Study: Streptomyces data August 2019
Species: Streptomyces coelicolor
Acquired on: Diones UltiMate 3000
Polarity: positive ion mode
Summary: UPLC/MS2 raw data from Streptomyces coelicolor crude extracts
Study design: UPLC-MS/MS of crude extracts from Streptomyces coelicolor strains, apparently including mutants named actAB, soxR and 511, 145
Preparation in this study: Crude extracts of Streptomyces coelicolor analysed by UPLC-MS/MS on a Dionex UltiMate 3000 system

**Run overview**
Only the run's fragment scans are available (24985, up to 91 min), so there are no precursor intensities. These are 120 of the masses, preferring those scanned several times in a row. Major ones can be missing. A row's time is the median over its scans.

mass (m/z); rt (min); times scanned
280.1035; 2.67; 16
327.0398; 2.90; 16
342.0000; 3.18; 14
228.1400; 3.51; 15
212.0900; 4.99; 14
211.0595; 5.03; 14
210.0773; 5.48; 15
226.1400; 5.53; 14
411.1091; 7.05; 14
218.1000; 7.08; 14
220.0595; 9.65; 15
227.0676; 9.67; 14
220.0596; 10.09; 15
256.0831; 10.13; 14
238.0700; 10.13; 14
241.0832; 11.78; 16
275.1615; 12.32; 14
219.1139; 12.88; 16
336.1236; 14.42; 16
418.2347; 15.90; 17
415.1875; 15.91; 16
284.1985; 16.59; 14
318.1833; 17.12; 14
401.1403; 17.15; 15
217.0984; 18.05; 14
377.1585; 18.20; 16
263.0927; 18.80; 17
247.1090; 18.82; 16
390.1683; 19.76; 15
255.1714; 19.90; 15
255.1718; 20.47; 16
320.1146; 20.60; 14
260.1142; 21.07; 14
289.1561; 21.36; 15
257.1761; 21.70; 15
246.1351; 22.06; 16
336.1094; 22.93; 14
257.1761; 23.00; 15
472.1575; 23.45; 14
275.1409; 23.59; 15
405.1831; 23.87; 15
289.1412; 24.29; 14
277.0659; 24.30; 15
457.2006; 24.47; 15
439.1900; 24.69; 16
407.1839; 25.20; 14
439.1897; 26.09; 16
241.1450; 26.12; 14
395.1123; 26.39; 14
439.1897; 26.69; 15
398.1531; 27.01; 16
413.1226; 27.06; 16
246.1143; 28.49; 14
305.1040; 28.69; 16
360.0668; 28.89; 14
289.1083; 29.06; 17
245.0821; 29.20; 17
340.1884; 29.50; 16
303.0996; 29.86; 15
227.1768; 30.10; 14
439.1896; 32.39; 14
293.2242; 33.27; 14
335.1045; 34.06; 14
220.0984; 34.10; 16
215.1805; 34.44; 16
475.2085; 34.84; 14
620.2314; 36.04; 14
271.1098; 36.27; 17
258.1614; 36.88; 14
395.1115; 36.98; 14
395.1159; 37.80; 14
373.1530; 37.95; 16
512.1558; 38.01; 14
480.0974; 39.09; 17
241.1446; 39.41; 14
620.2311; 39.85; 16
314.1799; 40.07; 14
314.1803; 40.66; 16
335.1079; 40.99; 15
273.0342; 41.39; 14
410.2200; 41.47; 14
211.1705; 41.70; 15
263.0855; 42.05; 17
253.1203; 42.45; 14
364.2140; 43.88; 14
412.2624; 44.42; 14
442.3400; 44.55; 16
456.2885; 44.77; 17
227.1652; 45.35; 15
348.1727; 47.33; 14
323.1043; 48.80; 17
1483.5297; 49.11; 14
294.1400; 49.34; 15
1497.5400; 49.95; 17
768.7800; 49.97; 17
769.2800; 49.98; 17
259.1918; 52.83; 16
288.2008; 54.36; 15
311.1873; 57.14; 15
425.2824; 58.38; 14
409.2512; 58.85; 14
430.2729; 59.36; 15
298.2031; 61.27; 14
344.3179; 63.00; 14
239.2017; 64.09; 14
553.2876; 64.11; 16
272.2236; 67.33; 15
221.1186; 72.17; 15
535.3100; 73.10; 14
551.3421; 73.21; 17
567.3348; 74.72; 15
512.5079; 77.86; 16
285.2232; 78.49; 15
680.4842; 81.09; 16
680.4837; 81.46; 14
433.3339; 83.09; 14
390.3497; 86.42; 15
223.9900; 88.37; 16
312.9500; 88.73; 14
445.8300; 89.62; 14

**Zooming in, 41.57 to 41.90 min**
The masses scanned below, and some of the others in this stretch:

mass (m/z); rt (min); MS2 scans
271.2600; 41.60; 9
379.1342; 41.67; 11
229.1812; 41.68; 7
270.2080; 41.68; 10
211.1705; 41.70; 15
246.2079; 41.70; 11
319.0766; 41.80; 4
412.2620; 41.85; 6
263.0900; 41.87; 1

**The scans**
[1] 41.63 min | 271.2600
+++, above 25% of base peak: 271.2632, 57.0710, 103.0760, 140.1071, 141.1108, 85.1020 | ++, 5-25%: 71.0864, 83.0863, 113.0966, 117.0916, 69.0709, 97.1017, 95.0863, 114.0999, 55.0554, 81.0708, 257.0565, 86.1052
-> Small ions: 71.0864 C5H11+, 69.0709 C5H9+, 57.0710 C4H9+.

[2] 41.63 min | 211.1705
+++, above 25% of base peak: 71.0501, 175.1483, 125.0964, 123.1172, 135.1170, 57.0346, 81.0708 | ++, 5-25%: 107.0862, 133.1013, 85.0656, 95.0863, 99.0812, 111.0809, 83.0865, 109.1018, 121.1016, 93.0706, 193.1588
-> Neutral losses: H2O to 193.1588, 2 H2O to 175.1483. Small ions: 135.1170 C10H15+, 123.1172 C9H15+, 121.1016 C9H13+, 111.0809 C7H11O+, 109.1018 C8H13+, 107.0862 C8H11+, 99.0812 C6H11O+, 95.0863 C7H11+, 93.0706 C7H9+, 85.0656 C5H9O+, 83.0865 C6H11+, 81.0708 C6H9+, 71.0501 C4H7O+, 57.0346 C3H5O+.

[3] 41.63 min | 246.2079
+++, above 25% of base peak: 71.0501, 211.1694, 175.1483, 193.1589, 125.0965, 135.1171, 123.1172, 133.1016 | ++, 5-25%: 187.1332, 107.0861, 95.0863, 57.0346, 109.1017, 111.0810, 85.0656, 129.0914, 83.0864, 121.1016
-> Likely formula C13H24O3 ([M+NH4]+, ion C13H28NO3+). Estimated probability 0.88.
Fragment ions: 211.1694: C13H23O2+ loss of H2O + NH3; 193.1589: C13H21O+ loss of 2 H2O + NH3; 187.1332: C10H19O3+ loss of C3H9N; 175.1483: C13H19+; 135.1171: C10H15+; 133.1016: C10H13+; 129.0914: C7H13O2+; 125.0965: C8H13O+; 123.1172: C9H15+; 121.1016: C9H13+; 111.0810: C7H11O+; 109.1017: C8H13+; 107.0861: C8H11+; 95.0863: C7H11+; 85.0656: C5H9O+; 83.0864: C6H11+; 71.0501: C4H7O+; 57.0346: C3H5O+

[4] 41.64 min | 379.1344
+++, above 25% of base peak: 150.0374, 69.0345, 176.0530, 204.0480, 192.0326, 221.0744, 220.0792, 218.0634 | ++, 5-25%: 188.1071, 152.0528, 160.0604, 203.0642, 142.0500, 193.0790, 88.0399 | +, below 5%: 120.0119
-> Best ion formula, uncertain: C18H23N2O5S+. Estimated probability 0.64.
Fragment ions: 221.0744: C11H13N2OS+; 220.0792: C12H14NOS+; 218.0634: C12H12NOS+; 204.0480: C11H10NOS+; 203.0642: C11H11N2S+; 193.0790: C10H13N2S+; 192.0326: C6H10NO4S+; 188.1071: C12H14NO+; 176.0530: C10H10NS+; 160.0604: C6H10NO4+; 152.0528: C8H10NS+; 150.0374: C8H8NS+; 142.0500: C6H8NO3+; 120.0119: C3H6NO2S+; 88.0399: C3H6NO2+; 69.0345: C4H5O+

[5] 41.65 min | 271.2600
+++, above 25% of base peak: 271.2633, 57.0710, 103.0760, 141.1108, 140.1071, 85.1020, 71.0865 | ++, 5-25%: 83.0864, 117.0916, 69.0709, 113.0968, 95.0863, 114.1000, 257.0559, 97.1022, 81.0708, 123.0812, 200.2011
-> Small ions: 71.0865 C5H11+, 69.0709 C5H9+.

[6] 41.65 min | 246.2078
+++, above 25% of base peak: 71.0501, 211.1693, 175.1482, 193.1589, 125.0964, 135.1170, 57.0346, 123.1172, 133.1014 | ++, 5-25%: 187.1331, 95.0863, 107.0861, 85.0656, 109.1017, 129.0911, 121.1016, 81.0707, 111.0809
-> Composition C13H28NO3+; not identified further. Estimated probability 0.97.
Fragment ions: 211.1693: C13H23O2+ loss of H2O + NH3; 193.1589: C13H21O+ loss of 2 H2O + NH3; 187.1331: C10H19O3+ loss of C3H9N; 175.1482: C13H19+; 135.1170: C10H15+; 133.1014: C10H13+; 129.0911: C7H13O2+; 125.0964: C8H13O+; 123.1172: C9H15+; 121.1016: C9H13+; 111.0809: C7H11O+; 109.1017: C8H13+; 107.0861: C8H11+; 95.0863: C7H11+; 85.0656: C5H9O+; 81.0707: C6H9+; 71.0501: C4H7O+; 57.0346: C3H5O+

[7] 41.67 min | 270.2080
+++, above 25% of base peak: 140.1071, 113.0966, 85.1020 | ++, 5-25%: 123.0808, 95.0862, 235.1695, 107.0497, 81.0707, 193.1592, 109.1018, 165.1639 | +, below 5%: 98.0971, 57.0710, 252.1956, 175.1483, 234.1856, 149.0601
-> Likely formula C15H27NO3 ([M+H]+, ion C15H28NO3+). Estimated probability 0.92.
Fragment ions: 252.1956: C15H26NO2+ loss of H2O; 235.1695: C15H23O2+ loss of H2O + NH3; 234.1856: C15H24NO+ loss of 2 H2O; 193.1592: C13H21O+ loss of C2H7NO2; 175.1483: C13H19+; 165.1639: C12H21+; 140.1071: C8H14NO+; 123.0808: C8H11O+; 113.0966: C7H13O+; 109.1018: C8H13+; 107.0497: C7H7O+; 98.0971: C6H12N+; 95.0862: C7H11+; 85.1020: C6H13+; 81.0707: C6H9+; 57.0710: C4H9+

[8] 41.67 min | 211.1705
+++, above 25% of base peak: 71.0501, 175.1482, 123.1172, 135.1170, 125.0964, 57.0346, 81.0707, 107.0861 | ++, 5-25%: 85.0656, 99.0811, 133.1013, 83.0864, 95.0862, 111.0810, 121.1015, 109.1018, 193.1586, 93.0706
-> Comes out with scan 3, and the two masses fit one molecule, C13H24O3, as [M+NH4]+ there and [M+H-H2O]+ here. Without that clue: Neutral losses: H2O to 193.1586, 2 H2O to 175.1482. Small ions: 135.1170 C10H15+, 123.1172 C9H15+, 121.1015 C9H13+, 111.0810 C7H11O+, 109.1018 C8H13+, 107.0861 C8H11+, 99.0811 C6H11O+, 95.0862 C7H11+, 93.0706 C7H9+, 85.0656 C5H9O+, 83.0864 C6H11+, 81.0707 C6H9+, 71.0501 C4H7O+, 57.0346 C3H5O+.

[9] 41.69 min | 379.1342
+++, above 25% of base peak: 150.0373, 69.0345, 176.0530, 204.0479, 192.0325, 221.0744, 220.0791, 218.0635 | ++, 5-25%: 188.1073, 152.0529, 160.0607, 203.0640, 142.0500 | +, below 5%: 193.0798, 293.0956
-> Best ion formula, uncertain: C18H23N2O5S+. Estimated probability 0.64.
Fragment ions: 293.0956: C14H17N2O3S+ loss of C4H6O2; 221.0744: C11H13N2OS+; 220.0791: C12H14NOS+; 218.0635: C12H12NOS+; 204.0479: C11H10NOS+; 203.0640: C11H11N2S+; 193.0798: C10H13N2S+; 192.0325: C6H10NO4S+; 188.1073: C12H14NO+; 176.0530: C10H10NS+; 160.0607: C6H10NO4+; 152.0529: C8H10NS+; 150.0373: C8H8NS+; 142.0500: C6H8NO3+; 69.0345: C4H5O+

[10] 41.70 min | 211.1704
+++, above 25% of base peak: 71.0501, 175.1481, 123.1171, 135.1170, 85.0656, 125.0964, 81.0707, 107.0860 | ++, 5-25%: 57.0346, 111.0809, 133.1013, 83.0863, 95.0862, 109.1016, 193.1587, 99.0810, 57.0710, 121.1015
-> Elutes with scan 3, and the two masses fit one molecule, C13H24O3, as [M+NH4]+ there and [M+H-H2O]+ here. Going by this scan only: Neutral losses: H2O to 193.1587, 2 H2O to 175.1481. Small ions: 135.1170 C10H15+, 123.1171 C9H15+, 121.1015 C9H13+, 111.0809 C7H11O+, 109.1016 C8H13+, 107.0860 C8H11+, 99.0810 C6H11O+, 95.0862 C7H11+, 85.0656 C5H9O+, 83.0863 C6H11+, 81.0707 C6H9+, 71.0501 C4H7O+, 57.0710 C4H9+, 57.0346 C3H5O+.

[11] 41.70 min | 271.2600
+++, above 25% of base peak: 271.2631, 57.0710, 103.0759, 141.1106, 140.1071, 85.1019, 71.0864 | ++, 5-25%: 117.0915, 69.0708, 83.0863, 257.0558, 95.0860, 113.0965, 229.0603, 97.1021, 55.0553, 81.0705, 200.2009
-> Small ions: 71.0864 C5H11+, 69.0708 C5H9+, 57.0710 C4H9+.

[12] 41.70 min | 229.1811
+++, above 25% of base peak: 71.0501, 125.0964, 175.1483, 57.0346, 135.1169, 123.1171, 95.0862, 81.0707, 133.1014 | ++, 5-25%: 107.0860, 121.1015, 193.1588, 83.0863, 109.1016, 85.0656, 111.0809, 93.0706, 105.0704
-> Elutes with scan 3, and together they fit one molecule, C13H24O3, as [M+NH4]+ there and [M+H]+ here. The ion is then C13H25O3+.
Fragment ions: 193.1588: C13H21O+ loss of 2 H2O; 135.1169: C10H15+; 125.0964: C8H13O+; 123.1171: C9H15+; 121.1015: C9H13+; 111.0809: C7H11O+; 109.1016: C8H13+; 107.0860: C8H11+; 105.0704: C8H9+; 95.0862: C7H11+; 93.0706: C7H9+; 85.0656: C5H9O+; 83.0863: C6H11+; 81.0707: C6H9+; 71.0501: C4H7O+; 57.0346: C3H5O+

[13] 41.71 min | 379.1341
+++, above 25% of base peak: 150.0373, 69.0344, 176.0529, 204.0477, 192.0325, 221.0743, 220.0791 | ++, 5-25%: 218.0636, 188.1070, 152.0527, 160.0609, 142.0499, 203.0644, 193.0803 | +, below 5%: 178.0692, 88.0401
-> Best ion formula, uncertain: C18H23N2O5S+. Estimated probability 0.64.
Fragment ions: 221.0743: C11H13N2OS+; 220.0791: C12H14NOS+; 218.0636: C12H12NOS+; 204.0477: C11H10NOS+; 203.0644: C11H11N2S+; 193.0803: C10H13N2S+; 192.0325: C6H10NO4S+; 188.1070: C12H14NO+; 178.0692: C10H12NS+; 176.0529: C10H10NS+; 160.0609: C6H10NO4+; 152.0527: C8H10NS+; 150.0373: C8H8NS+; 142.0499: C6H8NO3+; 88.0401: C3H6NO2+; 69.0344: C4H5O+

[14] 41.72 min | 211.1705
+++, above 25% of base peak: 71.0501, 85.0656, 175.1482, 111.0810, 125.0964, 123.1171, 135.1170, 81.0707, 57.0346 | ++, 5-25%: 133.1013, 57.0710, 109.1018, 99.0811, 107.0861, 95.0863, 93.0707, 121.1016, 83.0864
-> Comes out with scan 3, and the two masses fit one molecule, C13H24O3, as [M+NH4]+ there and [M+H-H2O]+ here. Going by this scan only: Neutral losses: 2 H2O to 175.1482. Small ions: 135.1170 C10H15+, 123.1171 C9H15+, 121.1016 C9H13+, 111.0810 C7H11O+, 109.1018 C8H13+, 107.0861 C8H11+, 99.0811 C6H11O+, 95.0863 C7H11+, 93.0707 C7H9+, 85.0656 C5H9O+, 83.0864 C6H11+, 81.0707 C6H9+, 71.0501 C4H7O+, 57.0710 C4H9+, 57.0346 C3H5O+.

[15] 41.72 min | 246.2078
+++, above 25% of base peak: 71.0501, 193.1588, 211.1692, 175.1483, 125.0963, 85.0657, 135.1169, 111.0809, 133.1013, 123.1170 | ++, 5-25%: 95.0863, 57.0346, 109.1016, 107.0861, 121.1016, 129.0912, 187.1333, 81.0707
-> Likely formula C13H24O3 ([M+NH4]+, ion C13H28NO3+). Estimated probability 0.88.
Fragment ions: 211.1692: C13H23O2+ loss of H2O + NH3; 193.1588: C13H21O+ loss of 2 H2O + NH3; 187.1333: C10H19O3+ loss of C3H9N; 175.1483: C13H19+; 135.1169: C10H15+; 133.1013: C10H13+; 129.0912: C7H13O2+; 125.0963: C8H13O+; 123.1170: C9H15+; 121.1016: C9H13+; 111.0809: C7H11O+; 109.1016: C8H13+; 107.0861: C8H11+; 95.0863: C7H11+; 85.0657: C5H9O+; 81.0707: C6H9+; 71.0501: C4H7O+; 57.0346: C3H5O+

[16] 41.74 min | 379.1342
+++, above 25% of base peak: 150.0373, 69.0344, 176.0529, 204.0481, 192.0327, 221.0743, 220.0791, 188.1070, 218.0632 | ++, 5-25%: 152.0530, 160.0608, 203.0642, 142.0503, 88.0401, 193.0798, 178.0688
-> Best ion formula, uncertain: C18H23N2O5S+. Estimated probability 0.64.
Fragment ions: 221.0743: C11H13N2OS+; 220.0791: C12H14NOS+; 218.0632: C12H12NOS+; 204.0481: C11H10NOS+; 203.0642: C11H11N2S+; 193.0798: C10H13N2S+; 192.0327: C6H10NO4S+; 188.1070: C12H14NO+; 178.0688: C10H12NS+; 176.0529: C10H10NS+; 160.0608: C6H10NO4+; 152.0530: C8H10NS+; 150.0373: C8H8NS+; 142.0503: C6H8NO3+; 88.0401: C3H6NO2+; 69.0344: C4H5O+

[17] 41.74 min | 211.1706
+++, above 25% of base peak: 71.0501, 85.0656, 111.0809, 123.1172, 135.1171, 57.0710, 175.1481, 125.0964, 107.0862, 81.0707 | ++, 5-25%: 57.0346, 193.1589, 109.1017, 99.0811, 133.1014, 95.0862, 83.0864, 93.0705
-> Comes out with scan 3, and together they fit one molecule, C13H24O3, as [M+NH4]+ there and [M+H-H2O]+ here. From this scan alone: Neutral losses: H2O to 193.1589, 2 H2O to 175.1481. Small ions: 135.1171 C10H15+, 123.1172 C9H15+, 111.0809 C7H11O+, 109.1017 C8H13+, 107.0862 C8H11+, 99.0811 C6H11O+, 95.0862 C7H11+, 93.0705 C7H9+, 85.0656 C5H9O+, 83.0864 C6H11+, 81.0707 C6H9+, 71.0501 C4H7O+, 57.0346 C3H5O+.

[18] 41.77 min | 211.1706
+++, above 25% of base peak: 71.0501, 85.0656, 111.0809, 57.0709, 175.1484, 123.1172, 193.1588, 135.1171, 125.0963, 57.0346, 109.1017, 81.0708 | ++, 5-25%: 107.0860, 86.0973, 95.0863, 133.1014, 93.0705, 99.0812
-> Appears at about the same time as scan 3, and together they fit one molecule, C13H24O3, as [M+NH4]+ there and [M+H-H2O]+ here. Without that clue: Neutral losses: H2O to 193.1588, 2 H2O to 175.1484. Small ions: 135.1171 C10H15+, 123.1172 C9H15+, 111.0809 C7H11O+, 109.1017 C8H13+, 107.0860 C8H11+, 99.0812 C6H11O+, 95.0863 C7H11+, 93.0705 C7H9+, 85.0656 C5H9O+, 81.0708 C6H9+, 71.0501 C4H7O+, 57.0709 C4H9+, 57.0346 C3H5O+.

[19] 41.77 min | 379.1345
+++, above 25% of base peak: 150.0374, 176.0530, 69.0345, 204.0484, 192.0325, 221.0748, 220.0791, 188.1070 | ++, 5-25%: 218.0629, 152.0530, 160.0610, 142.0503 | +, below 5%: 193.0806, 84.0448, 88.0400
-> Best ion formula, uncertain: C18H23N2O5S+. Estimated probability 0.64.
Fragment ions: 221.0748: C11H13N2OS+; 220.0791: C12H14NOS+; 218.0629: C12H12NOS+; 204.0484: C11H10NOS+; 193.0806: C10H13N2S+; 192.0325: C6H10NO4S+; 188.1070: C12H14NO+; 176.0530: C10H10NS+; 160.0610: C6H10NO4+; 152.0530: C8H10NS+; 150.0374: C8H8NS+; 142.0503: C6H8NO3+; 88.0400: C3H6NO2+; 84.0448: C4H6NO+; 69.0345: C4H5O+

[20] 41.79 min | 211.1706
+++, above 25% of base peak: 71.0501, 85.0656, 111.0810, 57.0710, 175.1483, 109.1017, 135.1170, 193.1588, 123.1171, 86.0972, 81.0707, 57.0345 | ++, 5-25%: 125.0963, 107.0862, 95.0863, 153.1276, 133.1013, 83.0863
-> Comes out with scan 3, and the two masses fit one molecule, C13H24O3, as [M+NH4]+ there and [M+H-H2O]+ here. Without that clue: Neutral losses: H2O to 193.1588, 2 H2O to 175.1483. Small ions: 135.1170 C10H15+, 123.1171 C9H15+, 111.0810 C7H11O+, 109.1017 C8H13+, 107.0862 C8H11+, 95.0863 C7H11+, 85.0656 C5H9O+, 83.0863 C6H11+, 81.0707 C6H9+, 71.0501 C4H7O+, 57.0710 C4H9+, 57.0345 C3H5O+.

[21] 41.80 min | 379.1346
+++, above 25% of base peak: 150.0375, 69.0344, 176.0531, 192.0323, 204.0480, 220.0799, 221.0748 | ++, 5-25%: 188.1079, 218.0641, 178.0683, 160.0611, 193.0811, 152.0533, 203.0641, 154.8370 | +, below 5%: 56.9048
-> Best ion formula, uncertain: C18H23N2O5S+. Estimated probability 0.64.
Fragment ions: 221.0748: C11H13N2OS+; 220.0799: C12H14NOS+; 218.0641: C12H12NOS+; 204.0480: C11H10NOS+; 203.0641: C11H11N2S+; 188.1079: C12H14NO+; 178.0683: C10H12NS+; 176.0531: C10H10NS+; 160.0611: C6H10NO4+; 152.0533: C8H10NS+; 150.0375: C8H8NS+; 69.0344: C4H5O+

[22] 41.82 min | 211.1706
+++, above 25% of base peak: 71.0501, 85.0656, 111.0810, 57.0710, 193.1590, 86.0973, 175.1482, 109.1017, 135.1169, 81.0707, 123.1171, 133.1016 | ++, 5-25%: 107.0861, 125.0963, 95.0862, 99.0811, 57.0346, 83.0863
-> Elutes with scan 3, and the two masses fit one molecule, C13H24O3, as [M+NH4]+ there and [M+H-H2O]+ here. Without that clue: Neutral losses: H2O to 193.1590, 2 H2O to 175.1482. Small ions: 135.1169 C10H15+, 123.1171 C9H15+, 111.0810 C7H11O+, 109.1017 C8H13+, 107.0861 C8H11+, 99.0811 C6H11O+, 95.0862 C7H11+, 85.0656 C5H9O+, 83.0863 C6H11+, 81.0707 C6H9+, 71.0501 C4H7O+, 57.0710 C4H9+.

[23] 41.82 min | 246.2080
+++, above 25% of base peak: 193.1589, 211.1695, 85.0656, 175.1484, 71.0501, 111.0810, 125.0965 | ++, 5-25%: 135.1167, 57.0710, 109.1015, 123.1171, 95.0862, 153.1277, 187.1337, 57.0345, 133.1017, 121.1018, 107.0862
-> Likely formula C13H24O3 ([M+NH4]+, ion C13H28NO3+). Estimated probability 0.88.
Fragment ions: 211.1695: C13H23O2+ loss of H2O + NH3; 193.1589: C13H21O+ loss of 2 H2O + NH3; 187.1337: C10H19O3+ loss of C3H9N; 175.1484: C13H19+; 153.1277: C10H17O+; 135.1167: C10H15+; 133.1017: C10H13+; 125.0965: C8H13O+; 123.1171: C9H15+; 121.1018: C9H13+; 111.0810: C7H11O+; 109.1015: C8H13+; 107.0862: C8H11+; 95.0862: C7H11+; 85.0656: C5H9O+; 71.0501: C4H7O+; 57.0710: C4H9+; 57.0345: C3H5O+

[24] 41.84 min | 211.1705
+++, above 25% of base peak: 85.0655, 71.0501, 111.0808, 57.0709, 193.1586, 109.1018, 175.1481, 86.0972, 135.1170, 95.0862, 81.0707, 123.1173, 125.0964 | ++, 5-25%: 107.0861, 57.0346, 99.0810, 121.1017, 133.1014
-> This mass peaks at the same time as that of scan 3, and together they fit one molecule, C13H24O3, as [M+NH4]+ there and [M+H-H2O]+ here. Without that clue: Neutral losses: H2O to 193.1586, 2 H2O to 175.1481. Small ions: 135.1170 C10H15+, 123.1173 C9H15+, 121.1017 C9H13+, 111.0808 C7H11O+, 109.1018 C8H13+, 107.0861 C8H11+, 99.0810 C6H11O+, 95.0862 C7H11+, 85.0655 C5H9O+, 81.0707 C6H9+, 71.0501 C4H7O+, 57.0709 C4H9+, 57.0346 C3H5O+.

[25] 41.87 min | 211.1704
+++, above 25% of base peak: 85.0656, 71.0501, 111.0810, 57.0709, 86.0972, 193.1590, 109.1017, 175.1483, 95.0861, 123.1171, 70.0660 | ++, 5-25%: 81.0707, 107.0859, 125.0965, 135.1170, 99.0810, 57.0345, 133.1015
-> This mass peaks at the same time as that of scan 3, and the two masses fit one molecule, C13H24O3, as [M+NH4]+ there and [M+H-H2O]+ here. Without that clue: Neutral losses: H2O to 193.1590, 2 H2O to 175.1483. Small ions: 135.1170 C10H15+, 123.1171 C9H15+, 111.0810 C7H11O+, 109.1017 C8H13+, 107.0859 C8H11+, 99.0810 C6H11O+, 95.0861 C7H11+, 85.0656 C5H9O+, 81.0707 C6H9+, 71.0501 C4H7O+, 57.0709 C4H9+, 57.0345 C3H5O+.

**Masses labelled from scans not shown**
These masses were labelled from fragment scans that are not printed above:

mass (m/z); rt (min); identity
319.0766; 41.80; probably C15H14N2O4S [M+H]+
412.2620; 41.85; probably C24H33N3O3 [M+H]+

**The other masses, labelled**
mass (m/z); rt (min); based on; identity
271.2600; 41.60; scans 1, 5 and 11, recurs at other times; no label (perhaps background, or a peak's tail)
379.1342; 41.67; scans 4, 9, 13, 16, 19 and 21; tentatively C18H23N2O5S+
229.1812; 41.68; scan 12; probably C13H24O3 [M+H]+
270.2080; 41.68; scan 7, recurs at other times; probably C15H27NO3 [M+H]+ (perhaps background, or a peak's tail)
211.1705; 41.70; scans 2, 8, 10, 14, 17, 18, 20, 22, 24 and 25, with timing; probably [M+H-H2O]+ of the molecule that gives 229.1812 (C13H24O3)
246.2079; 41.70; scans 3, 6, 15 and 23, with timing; probably [M+NH4]+ of the molecule that gives 229.1812 (C13H24O3)
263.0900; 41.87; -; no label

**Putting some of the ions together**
- At 41.68 min, 3 masses probably come from one molecule, C13H24O3: 229.1812 [M+H]+, 246.2079 [M+NH4]+ and 211.1705 [M+H-H2O]+.